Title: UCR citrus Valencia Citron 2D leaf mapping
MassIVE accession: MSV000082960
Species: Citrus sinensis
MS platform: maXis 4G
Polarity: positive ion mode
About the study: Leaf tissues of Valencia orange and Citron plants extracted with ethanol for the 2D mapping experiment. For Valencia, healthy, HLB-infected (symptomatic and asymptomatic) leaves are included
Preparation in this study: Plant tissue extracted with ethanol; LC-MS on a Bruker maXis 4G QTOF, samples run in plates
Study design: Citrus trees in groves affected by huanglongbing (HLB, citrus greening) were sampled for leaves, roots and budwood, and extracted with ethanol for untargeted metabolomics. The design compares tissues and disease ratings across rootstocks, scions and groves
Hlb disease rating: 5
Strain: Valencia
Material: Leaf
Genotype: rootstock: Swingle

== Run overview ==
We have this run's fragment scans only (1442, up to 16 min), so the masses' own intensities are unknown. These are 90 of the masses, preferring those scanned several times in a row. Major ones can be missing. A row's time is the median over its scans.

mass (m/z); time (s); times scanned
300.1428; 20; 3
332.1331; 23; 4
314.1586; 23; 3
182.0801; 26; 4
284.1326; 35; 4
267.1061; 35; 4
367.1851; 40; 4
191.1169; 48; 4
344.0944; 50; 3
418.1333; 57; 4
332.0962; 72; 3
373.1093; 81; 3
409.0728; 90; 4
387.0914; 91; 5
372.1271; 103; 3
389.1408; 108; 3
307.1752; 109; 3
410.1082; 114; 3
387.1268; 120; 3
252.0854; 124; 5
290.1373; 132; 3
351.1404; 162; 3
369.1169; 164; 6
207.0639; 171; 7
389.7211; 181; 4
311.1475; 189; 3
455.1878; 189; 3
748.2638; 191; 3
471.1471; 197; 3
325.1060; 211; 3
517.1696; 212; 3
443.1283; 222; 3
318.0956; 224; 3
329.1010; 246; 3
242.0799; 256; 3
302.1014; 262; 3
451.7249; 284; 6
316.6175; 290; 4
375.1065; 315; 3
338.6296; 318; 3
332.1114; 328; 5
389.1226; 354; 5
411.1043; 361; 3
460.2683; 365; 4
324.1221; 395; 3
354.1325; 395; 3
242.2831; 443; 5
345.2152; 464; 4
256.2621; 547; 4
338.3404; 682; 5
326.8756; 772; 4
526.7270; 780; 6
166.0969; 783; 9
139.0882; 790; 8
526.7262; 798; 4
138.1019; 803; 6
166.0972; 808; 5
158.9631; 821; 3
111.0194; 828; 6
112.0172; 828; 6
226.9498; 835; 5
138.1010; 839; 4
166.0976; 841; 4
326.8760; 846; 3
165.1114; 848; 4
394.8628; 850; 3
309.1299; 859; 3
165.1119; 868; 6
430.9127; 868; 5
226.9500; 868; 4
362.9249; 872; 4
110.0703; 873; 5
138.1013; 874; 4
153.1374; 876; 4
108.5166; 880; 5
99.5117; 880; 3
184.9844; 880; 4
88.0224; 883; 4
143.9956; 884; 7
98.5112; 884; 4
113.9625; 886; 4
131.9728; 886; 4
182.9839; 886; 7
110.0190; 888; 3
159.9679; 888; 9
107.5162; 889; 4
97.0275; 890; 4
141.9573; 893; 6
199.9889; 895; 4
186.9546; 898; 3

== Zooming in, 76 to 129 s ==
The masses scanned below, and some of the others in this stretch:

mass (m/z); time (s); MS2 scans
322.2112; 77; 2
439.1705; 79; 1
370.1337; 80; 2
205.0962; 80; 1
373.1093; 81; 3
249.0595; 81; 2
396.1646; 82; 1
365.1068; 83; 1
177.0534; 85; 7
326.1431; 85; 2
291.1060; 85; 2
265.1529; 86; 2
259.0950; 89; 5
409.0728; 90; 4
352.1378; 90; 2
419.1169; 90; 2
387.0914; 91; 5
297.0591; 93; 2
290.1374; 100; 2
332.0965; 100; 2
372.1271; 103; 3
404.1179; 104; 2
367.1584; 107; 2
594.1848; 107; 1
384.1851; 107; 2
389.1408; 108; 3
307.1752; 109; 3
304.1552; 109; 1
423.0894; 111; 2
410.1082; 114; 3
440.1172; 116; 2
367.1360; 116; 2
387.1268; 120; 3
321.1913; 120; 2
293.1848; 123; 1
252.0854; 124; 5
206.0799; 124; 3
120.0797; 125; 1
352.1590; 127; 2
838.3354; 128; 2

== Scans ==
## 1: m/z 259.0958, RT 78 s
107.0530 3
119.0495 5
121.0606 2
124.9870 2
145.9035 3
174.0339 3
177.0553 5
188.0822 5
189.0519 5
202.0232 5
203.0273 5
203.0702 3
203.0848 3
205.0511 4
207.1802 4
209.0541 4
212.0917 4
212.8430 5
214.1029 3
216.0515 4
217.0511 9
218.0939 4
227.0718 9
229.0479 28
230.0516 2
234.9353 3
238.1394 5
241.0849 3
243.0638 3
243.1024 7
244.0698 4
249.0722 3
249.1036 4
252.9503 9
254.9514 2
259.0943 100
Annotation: Ion formula probably C15H15O4+.

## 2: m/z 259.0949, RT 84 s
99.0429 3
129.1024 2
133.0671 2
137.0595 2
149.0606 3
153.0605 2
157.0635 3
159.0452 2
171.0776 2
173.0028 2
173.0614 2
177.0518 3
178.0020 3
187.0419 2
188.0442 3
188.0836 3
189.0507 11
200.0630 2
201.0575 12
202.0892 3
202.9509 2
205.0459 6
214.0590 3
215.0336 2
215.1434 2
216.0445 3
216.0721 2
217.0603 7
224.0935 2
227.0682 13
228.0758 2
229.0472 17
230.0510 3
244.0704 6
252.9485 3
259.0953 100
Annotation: Neutral losses: CH4O to 227.0682.

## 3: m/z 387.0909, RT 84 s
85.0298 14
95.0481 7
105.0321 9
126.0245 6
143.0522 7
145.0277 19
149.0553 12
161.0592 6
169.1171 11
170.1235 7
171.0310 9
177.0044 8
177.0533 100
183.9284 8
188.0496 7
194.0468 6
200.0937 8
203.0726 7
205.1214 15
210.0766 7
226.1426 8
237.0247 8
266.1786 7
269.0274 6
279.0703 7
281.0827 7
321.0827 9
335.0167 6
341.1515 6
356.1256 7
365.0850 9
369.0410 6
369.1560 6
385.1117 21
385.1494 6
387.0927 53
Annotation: C16H19O11+; most likely C16H18O11 as [M+H]+. No structure assigned. A better scan would help confirm this. (p = 0.91)

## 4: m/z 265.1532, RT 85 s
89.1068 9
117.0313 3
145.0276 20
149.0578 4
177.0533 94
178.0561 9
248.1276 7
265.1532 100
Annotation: [M+H]+, C14H20N2O3, C(=Cc1ccc(O)c(OC)c1)C(=O)NCCCCN, Feruloylputrescine [level 2]

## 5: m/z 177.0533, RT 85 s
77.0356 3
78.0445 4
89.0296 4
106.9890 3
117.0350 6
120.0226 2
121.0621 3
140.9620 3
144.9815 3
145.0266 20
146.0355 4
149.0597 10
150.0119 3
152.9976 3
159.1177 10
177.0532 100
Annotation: Neutral losses: CH4O to 145.0266. Ion formula probably C10H9O3+.

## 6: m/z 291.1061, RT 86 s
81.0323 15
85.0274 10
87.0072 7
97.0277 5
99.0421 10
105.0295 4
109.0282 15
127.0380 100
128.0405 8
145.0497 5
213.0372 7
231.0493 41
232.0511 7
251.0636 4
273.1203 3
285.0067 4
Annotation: Ion formula C12H19O8+; adduct and structure open. (p = 1.00).
Structure candidates for C12H20O9 [M+H-H2O]+, most likely first: CC(C)OC1OC(COC(=O)CC(=O)O)C(O)C(O)C1O (in silico): 18%; something else: 82%

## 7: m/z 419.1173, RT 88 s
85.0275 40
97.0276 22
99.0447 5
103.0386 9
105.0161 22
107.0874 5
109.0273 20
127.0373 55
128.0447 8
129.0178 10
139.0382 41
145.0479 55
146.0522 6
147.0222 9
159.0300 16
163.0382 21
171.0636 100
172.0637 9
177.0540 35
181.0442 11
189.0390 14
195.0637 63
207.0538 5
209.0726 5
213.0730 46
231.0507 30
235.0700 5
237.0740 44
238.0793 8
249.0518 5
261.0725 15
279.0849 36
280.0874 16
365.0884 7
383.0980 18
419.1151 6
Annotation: C17H23O12+; most likely C17H22O12 as [M+H]+. No structure assigned. (p = 0.98). Likely class: Organooxygen compounds.
Structure candidates for C17H22O12 [M+H]+, most likely first: COc1cc(OC2OC(COC(=O)CC(=O)O)C(O)C(O)C2O)cc(OC)c1O (in silico): 10%; COc1cc(OC2OC(COC(=O)CC(=O)O)C(O)C(O)C2O)cc(O)c1OC (in silico): 3%; something else: 87%

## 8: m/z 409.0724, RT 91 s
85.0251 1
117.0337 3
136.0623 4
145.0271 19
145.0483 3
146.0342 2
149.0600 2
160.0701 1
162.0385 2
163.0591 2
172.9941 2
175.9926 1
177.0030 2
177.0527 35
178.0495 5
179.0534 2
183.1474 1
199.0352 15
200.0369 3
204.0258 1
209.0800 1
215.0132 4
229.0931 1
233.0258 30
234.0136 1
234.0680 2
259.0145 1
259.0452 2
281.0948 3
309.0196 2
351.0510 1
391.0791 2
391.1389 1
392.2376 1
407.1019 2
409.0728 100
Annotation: Comes out with scan 3, and the two masses fit one molecule, C16H18O11, as [M+H]+ there and [M+Na]+ here. Likely O-Feruloylgalactaric acid, COc1cc(C=CC(=O)OC(C(=O)O)C(O)C(O)C(O)C(=O)O)ccc1O (C16H18O11, [M+Na]+). (p = 0.81).
Structure candidates for C16H18O11 [M+Na]+, most likely first: O-Feruloylgalactaric acid, COc1cc(C=CC(=O)OC(C(=O)O)C(O)C(O)C(O)C(=O)O)ccc1O: 81%; something else: 19%

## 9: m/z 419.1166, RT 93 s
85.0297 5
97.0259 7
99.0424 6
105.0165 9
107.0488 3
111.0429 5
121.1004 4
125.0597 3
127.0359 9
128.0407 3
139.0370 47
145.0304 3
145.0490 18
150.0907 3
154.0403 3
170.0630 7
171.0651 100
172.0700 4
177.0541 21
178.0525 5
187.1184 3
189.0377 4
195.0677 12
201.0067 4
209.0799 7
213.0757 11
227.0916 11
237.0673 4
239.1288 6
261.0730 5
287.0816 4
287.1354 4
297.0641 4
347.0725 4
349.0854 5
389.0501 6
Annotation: C17H23O12+; most likely C17H22O12 as [M+H]+. No structure assigned. A better scan would help confirm this. (p = 0.78).
Structure candidates for C17H22O12 [M+H]+, most likely first: COc1cc(OC2OC(COC(=O)CC(=O)O)C(O)C(O)C2O)cc(OC)c1O (in silico): 10%; COc1cc(OC2OC(COC(=O)CC(=O)O)C(O)C(O)C2O)cc(O)c1OC (in silico): 5%; something else: 85%

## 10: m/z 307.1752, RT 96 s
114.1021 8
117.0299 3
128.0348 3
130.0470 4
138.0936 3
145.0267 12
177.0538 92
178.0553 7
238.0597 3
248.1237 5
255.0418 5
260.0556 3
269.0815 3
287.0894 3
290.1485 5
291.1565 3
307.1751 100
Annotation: C15H23N4O3+; most likely C15H22N4O3 as [M+H]+. No structure assigned. (p = 0.91).
Structure candidates for C15H22N4O3 [M+H]+, most likely first: Feruloyl agmatine, COc1cc(C=CC(=O)NCCCCNC(=N)N)ccc1O: 43%; something else: 57%

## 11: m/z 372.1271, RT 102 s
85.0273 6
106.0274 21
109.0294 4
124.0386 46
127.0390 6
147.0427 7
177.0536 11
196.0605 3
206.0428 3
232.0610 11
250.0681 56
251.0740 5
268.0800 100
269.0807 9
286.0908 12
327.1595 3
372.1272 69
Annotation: C16H22NO9+; most likely C16H21NO9 as [M+H]+. No structure assigned. (p = 0.97).
Structure candidates for C16H21NO9 [M+H]+, most likely first: CC(C)(OC1OC(COC(=O)c2cccnc2)C(O)C(O)C1O)C(=O)O (in silico): 13%; something else: 87%

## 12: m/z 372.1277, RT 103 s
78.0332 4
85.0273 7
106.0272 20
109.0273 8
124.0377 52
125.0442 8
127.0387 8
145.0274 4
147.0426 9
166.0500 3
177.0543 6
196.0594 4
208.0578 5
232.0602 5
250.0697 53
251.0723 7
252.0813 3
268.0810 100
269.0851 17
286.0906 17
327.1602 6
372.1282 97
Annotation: C16H22NO9+; most likely C16H21NO9 as [M+H]+. No structure assigned. (p = 0.98).
Structure candidates for C16H21NO9 [M+H]+, most likely first: CC(C)(OC1OC(COC(=O)c2cccnc2)C(O)C(O)C1O)C(=O)O (in silico): 13%; something else: 87%

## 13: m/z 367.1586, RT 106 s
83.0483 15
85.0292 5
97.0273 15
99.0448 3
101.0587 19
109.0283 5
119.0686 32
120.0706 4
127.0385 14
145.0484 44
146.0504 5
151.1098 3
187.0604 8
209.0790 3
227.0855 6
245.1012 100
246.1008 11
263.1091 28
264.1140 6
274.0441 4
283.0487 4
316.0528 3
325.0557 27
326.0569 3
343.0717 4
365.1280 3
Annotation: C15H27O10+; most likely C15H26O10 as [M+H]+. No structure assigned. (p = 0.95) Likely class: Saccharolipids.

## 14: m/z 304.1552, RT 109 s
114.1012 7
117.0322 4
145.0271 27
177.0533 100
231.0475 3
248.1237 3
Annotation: Ion formula C17H22NO4+; adduct and structure open. (p = 0.99)

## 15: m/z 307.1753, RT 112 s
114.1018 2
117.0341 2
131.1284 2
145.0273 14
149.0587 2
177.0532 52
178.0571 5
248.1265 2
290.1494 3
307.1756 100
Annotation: Formula C15H22N4O3, ion [M+H]+. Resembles Feruloyl agmatine (COc1cc(C=CC(=O)NCCCCN=C(N)N)ccc1O) but not peak for peak; possibly an isomer.

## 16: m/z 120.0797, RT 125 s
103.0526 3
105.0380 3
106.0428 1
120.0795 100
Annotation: Neutral losses: NH3 to 103.0526. Ion formula C8H10N+; adduct and structure open. Possibly formed in the source.

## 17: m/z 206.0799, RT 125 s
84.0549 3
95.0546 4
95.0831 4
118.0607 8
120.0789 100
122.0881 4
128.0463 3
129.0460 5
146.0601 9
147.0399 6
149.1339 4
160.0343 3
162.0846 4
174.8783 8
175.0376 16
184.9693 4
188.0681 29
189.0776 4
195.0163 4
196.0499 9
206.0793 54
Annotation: Ion formula C11H12NO3+; adduct and structure open. Possibly formed in the source. (p = 1.00)

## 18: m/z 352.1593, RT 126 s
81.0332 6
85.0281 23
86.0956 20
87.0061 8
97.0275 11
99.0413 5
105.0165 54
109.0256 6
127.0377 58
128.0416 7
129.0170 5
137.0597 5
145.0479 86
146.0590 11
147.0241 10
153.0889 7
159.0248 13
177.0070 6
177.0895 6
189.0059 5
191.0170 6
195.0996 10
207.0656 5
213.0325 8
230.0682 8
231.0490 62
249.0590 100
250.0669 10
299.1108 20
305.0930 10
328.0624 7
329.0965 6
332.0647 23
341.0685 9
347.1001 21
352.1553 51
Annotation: C14H26NO9+; most likely C14H22O9 as [M+NH4]+. No structure assigned. (p = 0.96).
Structure candidates for C14H22O9 [M+NH4]+, most likely first: CC(C)=CCOC1OC(COC(=O)CC(=O)O)C(O)C(O)C1O (in silico): 8%; C=CC(C)(C)OC1OC(COC(=O)CC(=O)O)C(O)C(O)C1O (in silico): 3%; something else: 89%

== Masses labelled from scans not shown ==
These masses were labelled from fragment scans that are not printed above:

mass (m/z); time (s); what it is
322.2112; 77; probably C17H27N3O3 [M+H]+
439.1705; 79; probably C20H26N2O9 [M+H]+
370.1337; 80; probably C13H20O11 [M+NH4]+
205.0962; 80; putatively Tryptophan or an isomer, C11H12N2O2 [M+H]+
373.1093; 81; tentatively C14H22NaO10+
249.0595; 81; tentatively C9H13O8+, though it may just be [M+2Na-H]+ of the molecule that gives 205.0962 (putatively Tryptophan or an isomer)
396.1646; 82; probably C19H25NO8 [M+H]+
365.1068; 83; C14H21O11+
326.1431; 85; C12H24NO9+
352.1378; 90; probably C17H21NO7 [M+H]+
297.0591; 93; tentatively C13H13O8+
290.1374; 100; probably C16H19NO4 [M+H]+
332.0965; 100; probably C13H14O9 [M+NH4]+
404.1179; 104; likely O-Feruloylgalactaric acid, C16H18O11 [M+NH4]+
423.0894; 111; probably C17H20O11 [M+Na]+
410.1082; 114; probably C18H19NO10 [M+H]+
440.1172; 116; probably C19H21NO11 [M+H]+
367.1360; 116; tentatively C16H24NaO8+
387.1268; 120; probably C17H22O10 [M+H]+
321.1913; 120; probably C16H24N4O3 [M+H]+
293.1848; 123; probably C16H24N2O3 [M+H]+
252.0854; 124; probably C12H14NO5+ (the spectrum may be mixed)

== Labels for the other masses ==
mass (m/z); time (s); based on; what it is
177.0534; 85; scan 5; tentatively C10H9O3+
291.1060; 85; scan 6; C12H19O8+
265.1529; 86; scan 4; putatively Feruloylputrescine, C14H20N2O3 [M+H]+
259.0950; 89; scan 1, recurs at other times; tentatively C15H15O4+ (perhaps background, or a peak's tail)
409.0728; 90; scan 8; likely O-Feruloylgalactaric acid, C16H18O11 [M+Na]+
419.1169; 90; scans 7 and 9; probably C17H22O12 [M+H]+
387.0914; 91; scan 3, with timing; probably [M+H]+ of the molecule that gives 409.0728 (likely O-Feruloylgalactaric acid)
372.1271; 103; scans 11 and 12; probably C16H21NO9 [M+H]+
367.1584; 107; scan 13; probably C15H26O10 [M+H]+
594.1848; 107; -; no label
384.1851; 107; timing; probably [M+NH4]+ of the molecule that gives 367.1584 (C15H26O10)
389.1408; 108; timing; probably [M+Na]+ of the molecule that gives 367.1584 (C15H26O10)
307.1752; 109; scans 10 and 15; tentatively Feruloyl agmatine or an isomer, C15H22N4O3 [M+H]+
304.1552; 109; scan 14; C17H22NO4+
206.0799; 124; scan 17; C11H12NO3+
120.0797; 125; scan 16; probably C8H10N+
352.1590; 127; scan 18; probably C14H22O9 [M+NH4]+
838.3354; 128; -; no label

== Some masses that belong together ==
- At 90 s, 2 masses probably come from one molecule, likely O-Feruloylgalactaric acid (C16H18O11): 409.0728 [M+Na]+ and 387.0914 [M+H]+.
- At 107 s, 3 masses probably come from one molecule, C15H26O10: 367.1584 [M+H]+, 389.1408 [M+Na]+ and 384.1851 [M+NH4]+.